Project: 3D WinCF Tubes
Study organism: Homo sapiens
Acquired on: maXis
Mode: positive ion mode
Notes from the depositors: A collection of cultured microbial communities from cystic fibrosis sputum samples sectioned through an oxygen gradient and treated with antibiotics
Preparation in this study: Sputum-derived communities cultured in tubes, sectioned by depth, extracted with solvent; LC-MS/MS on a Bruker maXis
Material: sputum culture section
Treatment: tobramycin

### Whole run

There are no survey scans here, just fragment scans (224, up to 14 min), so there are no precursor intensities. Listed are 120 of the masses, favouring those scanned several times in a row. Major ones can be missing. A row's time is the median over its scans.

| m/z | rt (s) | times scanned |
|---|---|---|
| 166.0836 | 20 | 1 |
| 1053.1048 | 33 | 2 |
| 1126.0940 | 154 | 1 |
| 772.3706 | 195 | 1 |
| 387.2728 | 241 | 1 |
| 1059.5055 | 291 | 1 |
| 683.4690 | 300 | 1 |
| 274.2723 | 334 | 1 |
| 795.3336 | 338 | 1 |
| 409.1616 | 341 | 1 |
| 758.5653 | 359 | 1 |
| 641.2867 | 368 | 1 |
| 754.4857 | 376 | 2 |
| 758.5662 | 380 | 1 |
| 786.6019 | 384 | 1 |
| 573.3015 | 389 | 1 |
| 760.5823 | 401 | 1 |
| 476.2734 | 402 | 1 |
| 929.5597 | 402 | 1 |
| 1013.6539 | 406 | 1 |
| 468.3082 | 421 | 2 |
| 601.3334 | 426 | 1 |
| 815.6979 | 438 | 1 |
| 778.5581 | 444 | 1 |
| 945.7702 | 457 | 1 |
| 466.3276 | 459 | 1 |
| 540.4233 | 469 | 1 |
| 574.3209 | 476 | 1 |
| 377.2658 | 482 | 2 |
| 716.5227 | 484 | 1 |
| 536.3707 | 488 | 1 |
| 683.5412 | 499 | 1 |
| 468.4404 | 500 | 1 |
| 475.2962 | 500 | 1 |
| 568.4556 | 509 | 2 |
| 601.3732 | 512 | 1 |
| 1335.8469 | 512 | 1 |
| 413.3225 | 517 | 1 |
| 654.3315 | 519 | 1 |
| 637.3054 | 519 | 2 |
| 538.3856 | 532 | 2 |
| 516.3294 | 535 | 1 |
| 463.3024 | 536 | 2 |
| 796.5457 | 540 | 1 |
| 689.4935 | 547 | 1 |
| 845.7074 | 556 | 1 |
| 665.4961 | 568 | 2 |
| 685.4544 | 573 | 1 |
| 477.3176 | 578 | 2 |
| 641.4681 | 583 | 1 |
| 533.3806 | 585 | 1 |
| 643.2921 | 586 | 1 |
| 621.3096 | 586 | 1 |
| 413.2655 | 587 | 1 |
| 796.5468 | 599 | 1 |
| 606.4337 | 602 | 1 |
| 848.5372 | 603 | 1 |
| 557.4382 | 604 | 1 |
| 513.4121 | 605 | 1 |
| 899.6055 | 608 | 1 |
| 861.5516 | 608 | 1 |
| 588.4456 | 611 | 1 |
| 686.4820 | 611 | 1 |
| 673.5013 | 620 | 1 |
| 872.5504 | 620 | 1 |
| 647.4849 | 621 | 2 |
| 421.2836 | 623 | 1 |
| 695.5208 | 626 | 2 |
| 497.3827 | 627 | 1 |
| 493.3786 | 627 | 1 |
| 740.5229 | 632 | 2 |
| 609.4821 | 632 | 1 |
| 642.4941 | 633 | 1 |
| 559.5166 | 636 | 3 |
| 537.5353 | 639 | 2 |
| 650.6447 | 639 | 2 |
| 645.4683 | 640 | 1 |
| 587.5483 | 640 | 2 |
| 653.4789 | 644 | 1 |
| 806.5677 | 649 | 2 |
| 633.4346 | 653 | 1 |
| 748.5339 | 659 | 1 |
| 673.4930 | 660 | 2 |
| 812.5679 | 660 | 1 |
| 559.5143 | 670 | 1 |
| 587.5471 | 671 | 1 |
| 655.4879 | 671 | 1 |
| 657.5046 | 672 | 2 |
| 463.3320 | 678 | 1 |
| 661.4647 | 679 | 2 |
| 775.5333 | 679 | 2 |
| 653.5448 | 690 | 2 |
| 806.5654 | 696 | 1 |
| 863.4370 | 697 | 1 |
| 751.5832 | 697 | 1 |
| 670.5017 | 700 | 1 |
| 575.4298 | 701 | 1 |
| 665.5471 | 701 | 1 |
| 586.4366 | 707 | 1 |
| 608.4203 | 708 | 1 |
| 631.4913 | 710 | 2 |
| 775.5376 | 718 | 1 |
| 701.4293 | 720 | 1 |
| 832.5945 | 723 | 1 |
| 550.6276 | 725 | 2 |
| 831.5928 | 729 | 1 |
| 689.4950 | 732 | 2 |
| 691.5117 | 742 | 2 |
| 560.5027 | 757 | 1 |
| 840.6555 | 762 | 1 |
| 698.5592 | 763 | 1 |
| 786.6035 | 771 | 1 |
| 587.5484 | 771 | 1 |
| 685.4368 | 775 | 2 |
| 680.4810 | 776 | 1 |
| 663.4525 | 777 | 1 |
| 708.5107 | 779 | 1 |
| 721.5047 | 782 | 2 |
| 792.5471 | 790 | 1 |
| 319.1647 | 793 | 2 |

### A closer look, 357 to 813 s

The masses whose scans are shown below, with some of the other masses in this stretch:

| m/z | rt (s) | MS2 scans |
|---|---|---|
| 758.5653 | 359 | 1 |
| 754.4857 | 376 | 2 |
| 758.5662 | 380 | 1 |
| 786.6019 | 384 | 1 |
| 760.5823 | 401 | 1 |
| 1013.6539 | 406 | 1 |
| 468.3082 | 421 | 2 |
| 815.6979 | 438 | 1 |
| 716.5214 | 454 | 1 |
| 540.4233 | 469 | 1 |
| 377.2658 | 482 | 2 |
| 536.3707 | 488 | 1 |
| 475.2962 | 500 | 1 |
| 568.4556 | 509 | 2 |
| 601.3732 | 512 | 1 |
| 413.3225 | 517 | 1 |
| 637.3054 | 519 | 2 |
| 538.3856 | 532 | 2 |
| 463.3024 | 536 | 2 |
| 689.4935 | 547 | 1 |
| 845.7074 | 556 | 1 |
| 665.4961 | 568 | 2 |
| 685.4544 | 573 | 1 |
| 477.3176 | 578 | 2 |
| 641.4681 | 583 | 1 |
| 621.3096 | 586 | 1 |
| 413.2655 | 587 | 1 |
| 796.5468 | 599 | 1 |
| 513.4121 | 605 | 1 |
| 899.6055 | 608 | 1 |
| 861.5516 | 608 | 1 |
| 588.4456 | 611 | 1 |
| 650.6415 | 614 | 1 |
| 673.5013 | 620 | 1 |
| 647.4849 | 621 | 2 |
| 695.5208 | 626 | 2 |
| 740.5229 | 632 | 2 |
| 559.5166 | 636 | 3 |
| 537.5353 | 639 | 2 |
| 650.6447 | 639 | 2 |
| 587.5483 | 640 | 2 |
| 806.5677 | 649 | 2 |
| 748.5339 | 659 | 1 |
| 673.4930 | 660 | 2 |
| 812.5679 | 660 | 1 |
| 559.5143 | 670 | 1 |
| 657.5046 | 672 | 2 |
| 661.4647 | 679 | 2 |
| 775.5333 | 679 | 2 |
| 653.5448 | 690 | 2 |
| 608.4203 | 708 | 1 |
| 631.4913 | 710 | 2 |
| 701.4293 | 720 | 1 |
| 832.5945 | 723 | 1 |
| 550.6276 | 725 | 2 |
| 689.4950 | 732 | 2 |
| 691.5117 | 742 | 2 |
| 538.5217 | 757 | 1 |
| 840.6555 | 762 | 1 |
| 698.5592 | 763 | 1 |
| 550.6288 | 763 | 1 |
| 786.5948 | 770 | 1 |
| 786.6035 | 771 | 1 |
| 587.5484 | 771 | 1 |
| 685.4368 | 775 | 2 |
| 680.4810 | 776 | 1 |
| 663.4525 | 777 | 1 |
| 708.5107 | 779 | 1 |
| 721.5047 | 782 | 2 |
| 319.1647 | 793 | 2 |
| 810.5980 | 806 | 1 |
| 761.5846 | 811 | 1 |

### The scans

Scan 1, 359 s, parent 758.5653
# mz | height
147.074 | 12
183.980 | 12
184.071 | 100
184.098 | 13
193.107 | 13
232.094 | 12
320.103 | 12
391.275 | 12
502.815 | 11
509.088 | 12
Level 3: PC 34:2 | C42H80NO8P | [M+H]+.
Peak assignments:
193.107: C8H17O5+

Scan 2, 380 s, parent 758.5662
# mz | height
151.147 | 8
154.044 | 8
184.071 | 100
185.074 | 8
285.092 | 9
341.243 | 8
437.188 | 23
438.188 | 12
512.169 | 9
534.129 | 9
[M+H]+ of PC 34:2, C42H80NO8P (rule-based lipid annotation).
Peak assignments:
151.147: C11H19+

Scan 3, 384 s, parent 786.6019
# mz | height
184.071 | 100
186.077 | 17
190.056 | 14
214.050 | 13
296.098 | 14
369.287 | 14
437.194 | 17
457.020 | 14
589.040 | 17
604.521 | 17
[M+H]+ of PC 36:2, C44H84NO8P (rule-based lipid annotation).
Peak assignments:
214.050: C12H8NO3+

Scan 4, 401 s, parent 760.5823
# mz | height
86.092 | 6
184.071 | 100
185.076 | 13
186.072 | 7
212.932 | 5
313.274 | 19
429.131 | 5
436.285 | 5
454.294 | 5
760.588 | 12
phosphatidylcholine; PC 34:1; C42H82NO8P; [M+H]+.
Peak assignments:
313.274: C19H37O3+
454.294: C21H45NO7P+
760.588: precursor

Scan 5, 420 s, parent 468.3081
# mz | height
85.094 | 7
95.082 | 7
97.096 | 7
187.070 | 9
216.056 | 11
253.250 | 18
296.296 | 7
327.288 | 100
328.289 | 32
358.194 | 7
LPE 17:0, C22H46NO7P, [M+H]+; lysophosphatidylethanolamine by its class-specific fragments.
Peak assignments:
253.250: C17H33O+
296.296: C19H38NO+
327.288: C20H39O3+

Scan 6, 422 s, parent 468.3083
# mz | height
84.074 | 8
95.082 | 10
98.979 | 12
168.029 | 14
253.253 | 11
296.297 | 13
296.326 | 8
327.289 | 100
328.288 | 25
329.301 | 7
The ion is C22H47NO7P+. Likely class: Glycerophospholipids.
Peak assignments:
168.029: C7H6NO4+
253.253: C17H33O+
327.289: C20H39O3+
329.301: C20H41O3+

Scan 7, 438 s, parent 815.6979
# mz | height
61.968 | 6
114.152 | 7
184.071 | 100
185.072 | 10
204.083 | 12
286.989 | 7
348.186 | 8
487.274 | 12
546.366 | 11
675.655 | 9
sphingomyelin; SM 42:1;O2; C47H95N2O6P; [M+H]+.

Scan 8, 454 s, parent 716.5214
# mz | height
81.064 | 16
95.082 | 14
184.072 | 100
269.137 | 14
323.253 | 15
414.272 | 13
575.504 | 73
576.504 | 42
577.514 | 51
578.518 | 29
The ion is C39H75NO8P+. Likely class: Glycerophospholipids.
Peak assignments:
269.137: C14H21O5+
575.504: C37H67O4+

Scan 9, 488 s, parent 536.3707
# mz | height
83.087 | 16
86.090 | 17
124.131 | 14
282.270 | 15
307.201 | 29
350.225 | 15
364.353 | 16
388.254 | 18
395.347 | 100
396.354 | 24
Lipid: LPE 22:1 (C27H54NO7P, [M+H]+).
Peak assignments:
307.201: C15H32O4P+
364.353: C24H46NO+
395.347: C25H47O3+

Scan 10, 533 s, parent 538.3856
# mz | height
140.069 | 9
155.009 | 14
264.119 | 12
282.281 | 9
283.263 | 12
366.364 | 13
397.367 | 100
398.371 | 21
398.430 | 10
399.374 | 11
lysophosphatidylethanolamine; LPE 22:0; C27H56NO7P; [M+H]+.
Peak assignments:
140.069: C7H10NO2+
155.009: C3H8O5P+
283.263: C18H35O2+
397.367: C25H49O3+

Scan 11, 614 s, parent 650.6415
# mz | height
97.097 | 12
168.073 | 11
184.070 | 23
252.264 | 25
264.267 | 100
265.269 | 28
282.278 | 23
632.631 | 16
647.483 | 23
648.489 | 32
The fragments point to ceramide: Cer 18:1;O2/24:0, C42H83NO3, [M+H]+.
Peak assignments:
264.267: C18H34N+
282.278: C18H36NO+
632.631: C42H82NO2+

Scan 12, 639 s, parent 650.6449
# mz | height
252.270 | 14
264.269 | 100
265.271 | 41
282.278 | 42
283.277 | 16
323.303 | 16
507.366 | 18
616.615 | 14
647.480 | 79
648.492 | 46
Lipid: Cer 18:1;O2/24:0 (C42H83NO3, [M+H]+). Double-bond positions are not determined.
Peak assignments:
252.270: C17H34N+
264.269: C18H34N+
282.278: C18H36NO+

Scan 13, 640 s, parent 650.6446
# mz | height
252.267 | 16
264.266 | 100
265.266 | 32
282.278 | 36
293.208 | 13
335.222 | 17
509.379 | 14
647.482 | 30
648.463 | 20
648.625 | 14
The fragments point to ceramide: Cer 18:1;O2/24:0, C42H83NO3, [M+H]+. Double-bond positions are not determined.
Peak assignments:
252.267: C17H34N+
264.266: C18H34N+
282.278: C18H36NO+

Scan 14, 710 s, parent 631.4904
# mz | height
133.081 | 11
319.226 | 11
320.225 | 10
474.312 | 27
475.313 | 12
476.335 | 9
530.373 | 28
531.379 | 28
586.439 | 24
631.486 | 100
Tentative composition C39H67O6+. A better scan would help confirm this.

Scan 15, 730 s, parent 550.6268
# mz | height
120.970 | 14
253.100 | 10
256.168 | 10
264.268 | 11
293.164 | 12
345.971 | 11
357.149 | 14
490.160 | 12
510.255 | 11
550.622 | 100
Tentative composition C38H80N+. A better scan would help confirm this.

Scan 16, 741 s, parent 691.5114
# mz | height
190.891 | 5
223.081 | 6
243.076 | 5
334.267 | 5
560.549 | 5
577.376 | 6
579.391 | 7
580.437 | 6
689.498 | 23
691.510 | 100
Tentative composition C39H72NaO8+. Another ion of the same compound would help confirm this.

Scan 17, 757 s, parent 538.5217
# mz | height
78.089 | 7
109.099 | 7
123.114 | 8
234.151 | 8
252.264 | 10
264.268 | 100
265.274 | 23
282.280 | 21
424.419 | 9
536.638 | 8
Level 3: Cer 18:1;O2/16:0 | C34H67NO3 | [M+H]+.
Peak assignments:
264.268: C18H34N+
282.280: C18H36NO+

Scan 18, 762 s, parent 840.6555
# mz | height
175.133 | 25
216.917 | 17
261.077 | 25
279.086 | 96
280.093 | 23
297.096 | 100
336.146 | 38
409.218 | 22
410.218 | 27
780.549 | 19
Tentative composition C48H90NO10+. A better scan would help confirm this.
Peak assignments:
175.133: C9H19O3+
279.086: C14H15O6+
297.096: C14H17O7+
336.146: C17H22NO6+
409.218: C22H33O7+
410.218: C21H32NO7+

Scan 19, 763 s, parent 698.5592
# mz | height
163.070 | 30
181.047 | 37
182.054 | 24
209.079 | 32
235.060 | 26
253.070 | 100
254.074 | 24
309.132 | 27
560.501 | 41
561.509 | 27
Tentative composition C40H76NO8+. A better scan would help confirm this.
Peak assignments:
181.047: C9H9O4+
209.079: C11H13O4+
235.060: C12H11O5+
253.070: C12H13O6+
309.132: C16H21O6+
560.501: C36H66NO3+
561.509: C33H69O6+

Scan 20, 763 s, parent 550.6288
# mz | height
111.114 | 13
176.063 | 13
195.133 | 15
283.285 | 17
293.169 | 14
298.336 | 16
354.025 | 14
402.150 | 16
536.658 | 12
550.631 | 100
Tentative composition C38H80N+. Some main peaks are unassigned, so the spectrum may be mixed.

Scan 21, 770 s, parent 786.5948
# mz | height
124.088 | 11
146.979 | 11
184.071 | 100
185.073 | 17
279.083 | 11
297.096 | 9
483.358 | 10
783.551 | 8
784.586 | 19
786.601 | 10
Tentative composition C44H85NO8P+.
Peak assignments:
483.358: C28H52O4P+
786.601: precursor

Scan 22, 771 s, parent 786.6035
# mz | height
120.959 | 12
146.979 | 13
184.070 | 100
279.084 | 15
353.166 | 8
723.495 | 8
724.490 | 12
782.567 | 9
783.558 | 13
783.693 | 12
Tentative composition C44H85NO8P+.

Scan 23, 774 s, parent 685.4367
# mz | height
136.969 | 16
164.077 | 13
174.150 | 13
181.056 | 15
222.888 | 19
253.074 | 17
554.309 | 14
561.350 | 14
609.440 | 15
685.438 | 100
The ion is C42H63NaO4P+. Another ion of the same compound would help confirm this.

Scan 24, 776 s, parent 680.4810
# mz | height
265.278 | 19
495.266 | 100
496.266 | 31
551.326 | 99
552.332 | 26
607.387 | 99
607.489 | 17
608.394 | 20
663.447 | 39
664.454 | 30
Likely Tris(2,4-di-tert-butylphenyl)phosphate, CC(C)(C)c1ccc(OP(=O)(Oc2ccc(C(C)(C)C)cc2C(C)(C)C)Oc2ccc(C(C)(C)C)cc2C(C)(C)C)c(C(C)(C)C)c1 (C42H63O4P, [M+NH4]+). Likely class: Organic phosphoric acids and derivatives.
Chance of each structure for C42H63O4P [M+NH4]+:
Tris(2,4-di-tert-butylphenyl)phosphate, CC(C)(C)c1ccc(OP(=O)(Oc2ccc(C(C)(C)C)cc2C(C)(C)C)Oc2ccc(C(C)(C)C)cc2C(C)(C)C)c(C(C)(C)C)c1: 0.80
something else: 0.20
Peak assignments:
495.266: C30H40O4P+
551.326: C34H48O4P+
607.387: C38H56O4P+
663.447: C42H64O4P+

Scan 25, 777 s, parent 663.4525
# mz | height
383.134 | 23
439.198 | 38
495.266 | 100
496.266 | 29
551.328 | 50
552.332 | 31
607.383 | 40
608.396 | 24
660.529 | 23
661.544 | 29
Appears at about the same time as scan 24, and together they fit one molecule, C42H63O4P, as [M+NH4]+ there and [M+H]+ here. So this ion is probably C42H64O4P+.

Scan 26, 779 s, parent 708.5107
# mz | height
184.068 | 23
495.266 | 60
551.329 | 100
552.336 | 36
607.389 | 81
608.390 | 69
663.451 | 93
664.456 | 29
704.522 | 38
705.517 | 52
Neutral losses: C2H7N to 663.451.

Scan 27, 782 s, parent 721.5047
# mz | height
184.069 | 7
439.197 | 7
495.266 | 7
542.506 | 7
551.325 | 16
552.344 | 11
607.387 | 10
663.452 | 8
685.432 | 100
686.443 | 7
Tentative composition C38H74O10P+. A better scan would help confirm this. Some main peaks are unassigned, so the spectrum may be mixed.

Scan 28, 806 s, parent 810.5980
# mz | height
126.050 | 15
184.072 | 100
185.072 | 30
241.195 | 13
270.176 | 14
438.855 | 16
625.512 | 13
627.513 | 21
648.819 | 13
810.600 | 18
Likely the lipid PC 38:4 (C46H84NO8P, [M+H]+).

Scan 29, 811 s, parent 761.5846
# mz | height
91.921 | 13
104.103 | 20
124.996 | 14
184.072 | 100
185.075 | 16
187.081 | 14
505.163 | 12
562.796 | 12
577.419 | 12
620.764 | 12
Tentative composition C41H82N2O8P+. A better scan would help confirm this.

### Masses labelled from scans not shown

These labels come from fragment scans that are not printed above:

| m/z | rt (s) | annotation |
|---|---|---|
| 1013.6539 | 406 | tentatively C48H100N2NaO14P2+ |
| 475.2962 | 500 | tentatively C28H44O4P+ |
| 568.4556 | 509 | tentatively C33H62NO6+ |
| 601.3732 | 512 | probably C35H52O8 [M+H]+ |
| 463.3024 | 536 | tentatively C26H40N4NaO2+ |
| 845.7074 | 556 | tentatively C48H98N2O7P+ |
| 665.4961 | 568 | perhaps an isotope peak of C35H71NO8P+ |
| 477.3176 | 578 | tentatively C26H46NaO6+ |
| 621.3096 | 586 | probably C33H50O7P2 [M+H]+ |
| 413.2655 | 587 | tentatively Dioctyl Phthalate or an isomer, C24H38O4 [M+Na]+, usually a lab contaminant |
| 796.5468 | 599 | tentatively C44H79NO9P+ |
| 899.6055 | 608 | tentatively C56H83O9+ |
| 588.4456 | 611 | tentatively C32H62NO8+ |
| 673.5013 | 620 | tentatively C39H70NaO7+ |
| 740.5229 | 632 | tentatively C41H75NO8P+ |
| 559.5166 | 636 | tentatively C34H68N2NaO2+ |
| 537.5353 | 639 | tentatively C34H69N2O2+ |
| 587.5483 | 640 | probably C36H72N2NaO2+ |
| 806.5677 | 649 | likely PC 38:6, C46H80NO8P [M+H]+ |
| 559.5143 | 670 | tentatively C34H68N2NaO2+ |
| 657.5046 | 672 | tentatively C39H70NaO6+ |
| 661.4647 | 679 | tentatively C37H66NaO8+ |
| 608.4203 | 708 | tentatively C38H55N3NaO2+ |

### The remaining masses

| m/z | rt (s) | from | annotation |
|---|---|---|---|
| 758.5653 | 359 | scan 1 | PC 34:2, C42H80NO8P [M+H]+ |
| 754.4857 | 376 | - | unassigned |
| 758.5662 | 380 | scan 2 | PC 34:2, C42H80NO8P [M+H]+ |
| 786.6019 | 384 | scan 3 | PC 36:2, C44H84NO8P [M+H]+ |
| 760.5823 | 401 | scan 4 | PC 34:1, C42H82NO8P [M+H]+ |
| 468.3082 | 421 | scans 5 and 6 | LPE 17:0, C22H46NO7P [M+H]+ |
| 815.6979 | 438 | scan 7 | SM 42:1;O2, C47H95N2O6P [M+H]+ |
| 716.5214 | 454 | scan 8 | C39H75NO8P+ |
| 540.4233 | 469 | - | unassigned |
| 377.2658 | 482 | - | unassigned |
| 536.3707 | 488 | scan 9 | LPE 22:1, C27H54NO7P [M+H]+ |
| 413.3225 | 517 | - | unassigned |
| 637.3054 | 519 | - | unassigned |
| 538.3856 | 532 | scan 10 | LPE 22:0, C27H56NO7P [M+H]+ |
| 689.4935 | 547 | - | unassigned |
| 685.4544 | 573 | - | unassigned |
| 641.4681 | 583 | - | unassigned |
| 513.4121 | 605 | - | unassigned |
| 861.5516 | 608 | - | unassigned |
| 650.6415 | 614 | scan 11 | Cer 18:1;O2/24:0, C42H83NO3 [M+H]+ |
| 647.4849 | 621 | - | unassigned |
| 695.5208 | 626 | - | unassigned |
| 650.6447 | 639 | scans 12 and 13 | Cer 18:1;O2/24:0, C42H83NO3 [M+H]+ |
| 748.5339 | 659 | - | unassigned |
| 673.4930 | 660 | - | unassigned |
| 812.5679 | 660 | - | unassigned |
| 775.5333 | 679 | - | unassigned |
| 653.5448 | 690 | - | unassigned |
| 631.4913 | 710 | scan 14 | tentatively C39H67O6+ |
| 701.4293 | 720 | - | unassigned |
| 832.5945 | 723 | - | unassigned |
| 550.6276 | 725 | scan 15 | tentatively C38H80N+ |
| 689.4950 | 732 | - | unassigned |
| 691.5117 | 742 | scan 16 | tentatively C39H72NaO8+ |
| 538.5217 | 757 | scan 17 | Cer 18:1;O2/16:0, C34H67NO3 [M+H]+ |
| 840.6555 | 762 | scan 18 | tentatively C48H90NO10+ |
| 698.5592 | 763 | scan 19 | tentatively C40H76NO8+ |
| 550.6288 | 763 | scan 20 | tentatively C38H80N+ (the spectrum may be mixed) |
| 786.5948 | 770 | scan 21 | tentatively C44H85NO8P+ |
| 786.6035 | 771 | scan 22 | tentatively C44H85NO8P+ |
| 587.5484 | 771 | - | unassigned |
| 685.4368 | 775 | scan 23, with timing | probably [M+Na]+ of the molecule that gives 680.4810 (likely Tris(2,4-di-tert-butylphenyl)phosphate), usually a lab contaminant |
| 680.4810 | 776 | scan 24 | likely Tris(2,4-di-tert-butylphenyl)phosphate, C42H63O4P [M+NH4]+, usually a lab contaminant |
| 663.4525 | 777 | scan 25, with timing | probably [M+H]+ of the molecule that gives 680.4810 (likely Tris(2,4-di-tert-butylphenyl)phosphate), usually a lab contaminant |
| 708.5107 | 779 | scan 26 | unassigned |
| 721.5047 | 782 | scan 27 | tentatively C38H74O10P+ (the spectrum may be mixed) |
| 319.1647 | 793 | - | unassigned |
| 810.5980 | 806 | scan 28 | likely PC 38:4, C46H84NO8P [M+H]+ |
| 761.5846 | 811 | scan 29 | tentatively C41H82N2O8P+ |

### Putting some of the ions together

- At 776 s, 3 masses probably come from one molecule, likely Tris(2,4-di-tert-butylphenyl)phosphate (C42H63O4P), usually a lab contaminant: 680.4810 [M+NH4]+, 663.4525 [M+H]+ and 685.4368 [M+Na]+.